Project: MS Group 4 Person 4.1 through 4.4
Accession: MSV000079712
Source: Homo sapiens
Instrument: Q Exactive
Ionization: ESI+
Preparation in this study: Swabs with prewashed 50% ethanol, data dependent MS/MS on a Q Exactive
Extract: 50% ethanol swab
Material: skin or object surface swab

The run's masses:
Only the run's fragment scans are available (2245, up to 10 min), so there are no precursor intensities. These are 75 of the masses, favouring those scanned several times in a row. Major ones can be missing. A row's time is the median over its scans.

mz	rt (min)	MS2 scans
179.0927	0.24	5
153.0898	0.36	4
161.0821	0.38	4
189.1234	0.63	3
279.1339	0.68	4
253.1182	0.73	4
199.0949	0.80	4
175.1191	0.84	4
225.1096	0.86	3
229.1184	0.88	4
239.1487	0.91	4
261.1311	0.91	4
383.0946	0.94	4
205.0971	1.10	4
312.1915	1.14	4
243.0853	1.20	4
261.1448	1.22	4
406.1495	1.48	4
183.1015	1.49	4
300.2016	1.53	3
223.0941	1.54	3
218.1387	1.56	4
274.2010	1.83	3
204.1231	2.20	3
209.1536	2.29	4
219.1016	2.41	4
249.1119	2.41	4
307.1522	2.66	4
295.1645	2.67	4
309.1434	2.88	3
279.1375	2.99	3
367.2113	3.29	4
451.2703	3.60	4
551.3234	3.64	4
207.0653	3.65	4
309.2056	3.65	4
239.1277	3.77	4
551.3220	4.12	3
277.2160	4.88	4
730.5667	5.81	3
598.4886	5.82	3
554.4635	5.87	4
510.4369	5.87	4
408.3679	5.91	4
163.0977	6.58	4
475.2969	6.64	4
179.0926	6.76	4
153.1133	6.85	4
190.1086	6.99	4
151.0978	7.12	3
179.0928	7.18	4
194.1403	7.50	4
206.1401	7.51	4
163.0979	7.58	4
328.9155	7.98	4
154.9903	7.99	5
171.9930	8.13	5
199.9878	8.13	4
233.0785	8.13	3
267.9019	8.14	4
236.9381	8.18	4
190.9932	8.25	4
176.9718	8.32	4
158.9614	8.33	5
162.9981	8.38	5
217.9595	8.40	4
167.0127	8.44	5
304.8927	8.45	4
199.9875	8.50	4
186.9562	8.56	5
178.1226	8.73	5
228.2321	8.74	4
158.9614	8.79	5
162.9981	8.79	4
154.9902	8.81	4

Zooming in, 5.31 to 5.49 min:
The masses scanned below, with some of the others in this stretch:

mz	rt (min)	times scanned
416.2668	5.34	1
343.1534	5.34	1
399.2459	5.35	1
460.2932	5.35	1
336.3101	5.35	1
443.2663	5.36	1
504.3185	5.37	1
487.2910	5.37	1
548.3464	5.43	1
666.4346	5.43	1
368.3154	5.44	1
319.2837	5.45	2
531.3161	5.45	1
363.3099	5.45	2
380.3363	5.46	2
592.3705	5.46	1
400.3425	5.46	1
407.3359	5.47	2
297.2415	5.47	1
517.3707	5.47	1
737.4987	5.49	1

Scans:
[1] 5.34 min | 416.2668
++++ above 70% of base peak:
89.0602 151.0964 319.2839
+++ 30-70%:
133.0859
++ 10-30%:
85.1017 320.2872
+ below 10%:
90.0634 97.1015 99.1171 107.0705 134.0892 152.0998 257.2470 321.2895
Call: [M+NH4]+ of C18H38O7S; probably 2-[2-(2-dodecoxyethoxy)ethoxy]ethyl hydrogen sulfate, CCCCCCCCCCCCOCCOCCOCCOS(=O)(=O)O or a near isomer. Likely class: Organic sulfuric acids and derivatives.

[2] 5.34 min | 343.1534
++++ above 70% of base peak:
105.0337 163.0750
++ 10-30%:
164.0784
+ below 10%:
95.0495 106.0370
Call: [M+H]+ of C20H22O5; best candidate, uncertain: Di(propylene glycol) dibenzoate, CC(COCC(C)OC(=O)c1ccccc1)OC(=O)c1ccccc1. Likely class: Benzene and substituted derivatives.
Candidates for C20H22O5 [M+H]+, with the chance of each:
- Di(propylene glycol) dibenzoate, CC(COCC(C)OC(=O)c1ccccc1)OC(=O)c1ccccc1: 0.61
- 2-(2-benzoyloxypropoxy)propyl benzoate, CC(COC(=O)c1ccccc1)OCC(C)OC(=O)c1ccccc1: 0.11
- 3-(3-benzoyloxypropoxy)propyl benzoate, O=C(OCCCOCCCOC(=O)c1ccccc1)c1ccccc1: 0.10
- 2-(1-benzoyloxypropan-2-yloxy)propyl benzoate, CC(COC(=O)c1ccccc1)OC(C)COC(=O)c1ccccc1: 0.09
- something else: 0.09

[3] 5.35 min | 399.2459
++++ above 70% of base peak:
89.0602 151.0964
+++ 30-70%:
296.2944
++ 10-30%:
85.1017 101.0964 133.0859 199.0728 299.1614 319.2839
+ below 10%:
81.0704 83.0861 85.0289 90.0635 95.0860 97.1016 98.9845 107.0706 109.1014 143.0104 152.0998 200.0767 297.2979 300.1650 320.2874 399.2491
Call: Small ions: 133.0859 C6H13O3+, 101.0964 C6H13O+, 89.0602 C4H9O2+, 85.1017 C6H13+, 83.0861 C6H11+. Often a marker: 133.0859 (polyethylene glycol unit), 89.0602 (polyethylene glycol unit); isomers are possible.

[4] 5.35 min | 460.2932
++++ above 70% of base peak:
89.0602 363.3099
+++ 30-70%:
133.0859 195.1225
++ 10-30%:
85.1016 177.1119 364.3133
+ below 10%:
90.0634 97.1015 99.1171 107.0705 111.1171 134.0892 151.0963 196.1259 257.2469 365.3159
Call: [M+NH4]+ of C20H42O8S; probably CCCCCCCCCCCCOCCOCCOCCOCCOS(=O)(=O)O or a near isomer. Likely class: Organic sulfuric acids and derivatives.

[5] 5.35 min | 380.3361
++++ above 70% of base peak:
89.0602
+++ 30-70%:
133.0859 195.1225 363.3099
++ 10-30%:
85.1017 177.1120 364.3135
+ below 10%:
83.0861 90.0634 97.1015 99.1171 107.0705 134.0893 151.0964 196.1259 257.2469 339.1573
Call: [M+NH4]+ of C20H42O5; probably 3,6,9,12-Tetraoxatetracosan-1-ol, CCCCCCCCCCCCOCCOCCOCCOCCO or a near isomer. Likely class: Organooxygen compounds.

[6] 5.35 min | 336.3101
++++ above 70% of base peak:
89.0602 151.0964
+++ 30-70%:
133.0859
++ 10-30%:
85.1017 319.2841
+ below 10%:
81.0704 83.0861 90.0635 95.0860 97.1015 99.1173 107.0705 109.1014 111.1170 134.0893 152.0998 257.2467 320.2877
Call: [M+NH4]+ of C18H38O4; probably Triethylene Glycol Monododecyl Ether, CCCCCCCCCCCCOCCOCCOCCO or a near isomer. Likely class: Organooxygen compounds.

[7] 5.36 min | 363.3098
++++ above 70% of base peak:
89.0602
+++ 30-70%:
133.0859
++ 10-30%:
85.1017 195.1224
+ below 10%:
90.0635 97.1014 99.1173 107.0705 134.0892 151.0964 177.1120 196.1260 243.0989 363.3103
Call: Elutes with scan 5, and the two masses fit one molecule, C20H42O5, as [M+NH4]+ there and [M+H]+ here. Tentatively 3,6,9,12-Tetraoxatetracosan-1-ol, CCCCCCCCCCCCOCCOCCOCCOCCO or a related isomer (C20H42O5, [M+H]+). Likely class: Organooxygen compounds.
Candidates for C20H42O5 [M+H]+, with the chance of each:
- 3,6,9,12-Tetraoxatetracosan-1-ol, CCCCCCCCCCCCOCCOCCOCCOCCO: 0.30
- 2-[2-[2-[2-(3-methylundecoxy)ethoxy]ethoxy]ethoxy]ethanol, CCCCCCCCC(C)CCOCCOCCOCCOCCO: 0.03
- something else: 0.67

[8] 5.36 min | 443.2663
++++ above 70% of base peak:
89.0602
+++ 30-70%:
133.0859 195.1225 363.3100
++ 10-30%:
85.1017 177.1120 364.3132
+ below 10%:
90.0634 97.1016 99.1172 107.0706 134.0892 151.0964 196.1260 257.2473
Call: Comes out with scan 4, and the two masses fit one molecule, C20H42O8S, as [M+NH4]+ there and [M+H]+ here. [M+H]+ of C20H42O8S; probably CCCCCCCCCCCCOCCOCCOCCOCCOS(=O)(=O)O or a near isomer. Likely class: Organic sulfuric acids and derivatives.

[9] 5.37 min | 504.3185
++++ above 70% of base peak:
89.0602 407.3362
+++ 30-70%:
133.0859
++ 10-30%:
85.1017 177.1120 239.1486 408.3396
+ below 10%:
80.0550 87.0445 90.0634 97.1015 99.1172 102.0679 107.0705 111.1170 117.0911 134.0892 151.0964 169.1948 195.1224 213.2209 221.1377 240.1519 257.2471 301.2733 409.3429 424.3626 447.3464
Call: [M+NH4]+ of C22H46O9S; probably C12-alkyl-5-ethoxy-sulfate, CCCCCCCCCCCCOCCOCCOCCOCCOCCOS(=O)(=O)O or a near isomer. Likely class: Organic sulfuric acids and derivatives.

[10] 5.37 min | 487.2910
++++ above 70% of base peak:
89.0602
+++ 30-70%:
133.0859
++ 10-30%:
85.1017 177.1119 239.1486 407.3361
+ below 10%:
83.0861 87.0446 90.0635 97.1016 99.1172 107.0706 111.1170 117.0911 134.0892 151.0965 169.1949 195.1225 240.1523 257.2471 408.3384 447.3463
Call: Elutes with scan 9, and together they fit one molecule, C22H46O9S, as [M+NH4]+ there and [M+H]+ here. Tentatively C12-alkyl-5-ethoxy-sulfate, CCCCCCCCCCCCOCCOCCOCCOCCOCCOS(=O)(=O)O or a related isomer (C22H46O9S, [M+H]+). Likely class: Organic sulfuric acids and derivatives.

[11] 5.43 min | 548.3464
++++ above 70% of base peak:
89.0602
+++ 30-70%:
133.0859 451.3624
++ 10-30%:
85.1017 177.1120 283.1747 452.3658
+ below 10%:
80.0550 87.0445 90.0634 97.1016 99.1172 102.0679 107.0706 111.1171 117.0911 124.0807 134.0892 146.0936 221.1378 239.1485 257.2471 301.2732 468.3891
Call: Tentatively CCCCCCCCCCCCOCCOCCOCCOCCOCCOCCOS(=O)(=O)O or a related isomer (C24H50O10S, [M+NH4]+). Likely class: Organic sulfuric acids and derivatives.

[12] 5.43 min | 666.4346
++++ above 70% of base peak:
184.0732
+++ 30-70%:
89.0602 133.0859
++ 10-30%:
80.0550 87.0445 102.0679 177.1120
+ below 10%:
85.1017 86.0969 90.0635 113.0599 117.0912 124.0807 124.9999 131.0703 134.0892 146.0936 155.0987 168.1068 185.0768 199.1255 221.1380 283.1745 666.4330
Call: Tentatively the lipid PC 25:1;O2 (C33H64NO10P, [M+H]+).

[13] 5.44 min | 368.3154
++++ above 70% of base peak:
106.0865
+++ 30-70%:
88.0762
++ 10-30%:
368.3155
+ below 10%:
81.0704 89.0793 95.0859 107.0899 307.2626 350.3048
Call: Probably FA 18:2 amide of diethanolamine, C22H41NO3, as [M+H]+.

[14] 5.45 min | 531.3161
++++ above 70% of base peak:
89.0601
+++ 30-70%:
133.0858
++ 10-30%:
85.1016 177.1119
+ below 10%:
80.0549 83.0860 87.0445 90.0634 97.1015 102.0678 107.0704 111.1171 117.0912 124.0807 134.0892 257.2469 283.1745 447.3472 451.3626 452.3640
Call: Tentatively CCCCCCCCCCCCOCCOCCOCCOCCOCCOCCOS(=O)(=O)O or a related isomer (C24H50O10S, [M+H]+).

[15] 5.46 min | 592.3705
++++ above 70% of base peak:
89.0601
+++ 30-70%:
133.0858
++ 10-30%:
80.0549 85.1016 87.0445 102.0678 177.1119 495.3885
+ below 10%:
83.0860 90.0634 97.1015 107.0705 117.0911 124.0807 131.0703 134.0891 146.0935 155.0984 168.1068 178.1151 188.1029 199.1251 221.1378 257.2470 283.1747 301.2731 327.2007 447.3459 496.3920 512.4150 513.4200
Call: Ion C26H58NO11S+, likely [M+NH4]+ of C26H54O11S; structure open. Likely class: Organic sulfuric acids and derivatives. A better scan would help confirm this.
Candidates for C26H54O11S [M+NH4]+, with the chance of each:
- CCCCCCCCCCCCOCCOCCOCCOCCOCCOCCOCCOS(=O)(=O)O: 0.45
- something else: 0.55

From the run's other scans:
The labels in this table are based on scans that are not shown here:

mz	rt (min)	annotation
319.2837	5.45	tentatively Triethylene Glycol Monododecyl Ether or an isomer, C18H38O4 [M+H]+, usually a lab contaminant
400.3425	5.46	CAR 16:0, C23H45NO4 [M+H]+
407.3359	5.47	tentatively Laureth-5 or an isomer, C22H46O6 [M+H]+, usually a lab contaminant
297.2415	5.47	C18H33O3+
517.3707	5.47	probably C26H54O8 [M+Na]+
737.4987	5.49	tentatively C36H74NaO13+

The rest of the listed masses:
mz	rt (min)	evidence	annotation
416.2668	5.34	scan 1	likely 2-[2-(2-dodecoxyethoxy)ethoxy]ethyl hydrogen sulfate or an isomer, C18H38O7S [M+NH4]+, usually a lab contaminant
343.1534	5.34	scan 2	tentatively Di(propylene glycol) dibenzoate, C20H22O5 [M+H]+, usually a lab contaminant
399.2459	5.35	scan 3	no label
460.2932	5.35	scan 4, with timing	probably [M+NH4]+ of the molecule that gives 443.2663 (likely CCCCCCCCCCCCOCCOCCOCCOCCOS(=O)(=O)O or an isomer), usually a lab contaminant
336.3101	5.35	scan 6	likely Triethylene Glycol Monododecyl Ether or an isomer, C18H38O4 [M+NH4]+, usually a lab contaminant
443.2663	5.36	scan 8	likely CCCCCCCCCCCCOCCOCCOCCOCCOS(=O)(=O)O or an isomer, C20H42O8S [M+H]+, usually a lab contaminant
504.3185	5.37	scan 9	likely C12-alkyl-5-ethoxy-sulfate or an isomer, C22H46O9S [M+NH4]+, usually a lab contaminant
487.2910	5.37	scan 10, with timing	probably [M+H]+ of the molecule that gives 504.3185 (likely C12-alkyl-5-ethoxy-sulfate or an isomer), usually a lab contaminant
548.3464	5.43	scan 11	tentatively CCCCCCCCCCCCOCCOCCOCCOCCOCCOCCOS(=O)(=O)O or an isomer, C24H50O10S [M+NH4]+, usually a lab contaminant
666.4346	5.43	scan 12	tentatively PC 25:1;O2, C33H64NO10P [M+H]+
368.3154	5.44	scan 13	likely FA 18:2 amide of diethanolamine, C22H41NO3 [M+H]+, usually a lab contaminant
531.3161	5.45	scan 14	tentatively CCCCCCCCCCCCOCCOCCOCCOCCOCCOCCOS(=O)(=O)O or an isomer, C24H50O10S [M+H]+, usually a lab contaminant
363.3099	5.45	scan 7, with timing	probably [M+H]+ of the molecule that gives 380.3363 (likely 3,6,9,12-Tetraoxatetracosan-1-ol or an isomer), usually a lab contaminant
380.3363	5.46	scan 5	likely 3,6,9,12-Tetraoxatetracosan-1-ol or an isomer, C20H42O5 [M+NH4]+, usually a lab contaminant
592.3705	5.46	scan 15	probably C26H54O11S [M+NH4]+, in a PEG-type series, so probably a contaminant

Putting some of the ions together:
- At 5.36 min, 2 masses probably come from one molecule, likely CCCCCCCCCCCCOCCOCCOCCOCCOS(=O)(=O)O or an isomer (C20H42O8S), usually a lab contaminant: 443.2663 [M+H]+ and 460.2932 [M+NH4]+.
- At 5.37 min, 2 masses probably come from one molecule, likely C12-alkyl-5-ethoxy-sulfate or an isomer (C22H46O9S), usually a lab contaminant: 504.3185 [M+NH4]+ and 487.2910 [M+H]+.
- At 5.46 min, 2 masses probably come from one molecule, likely 3,6,9,12-Tetraoxatetracosan-1-ol or an isomer (C20H42O5), usually a lab contaminant: 380.3363 [M+NH4]+ and 363.3099 [M+H]+.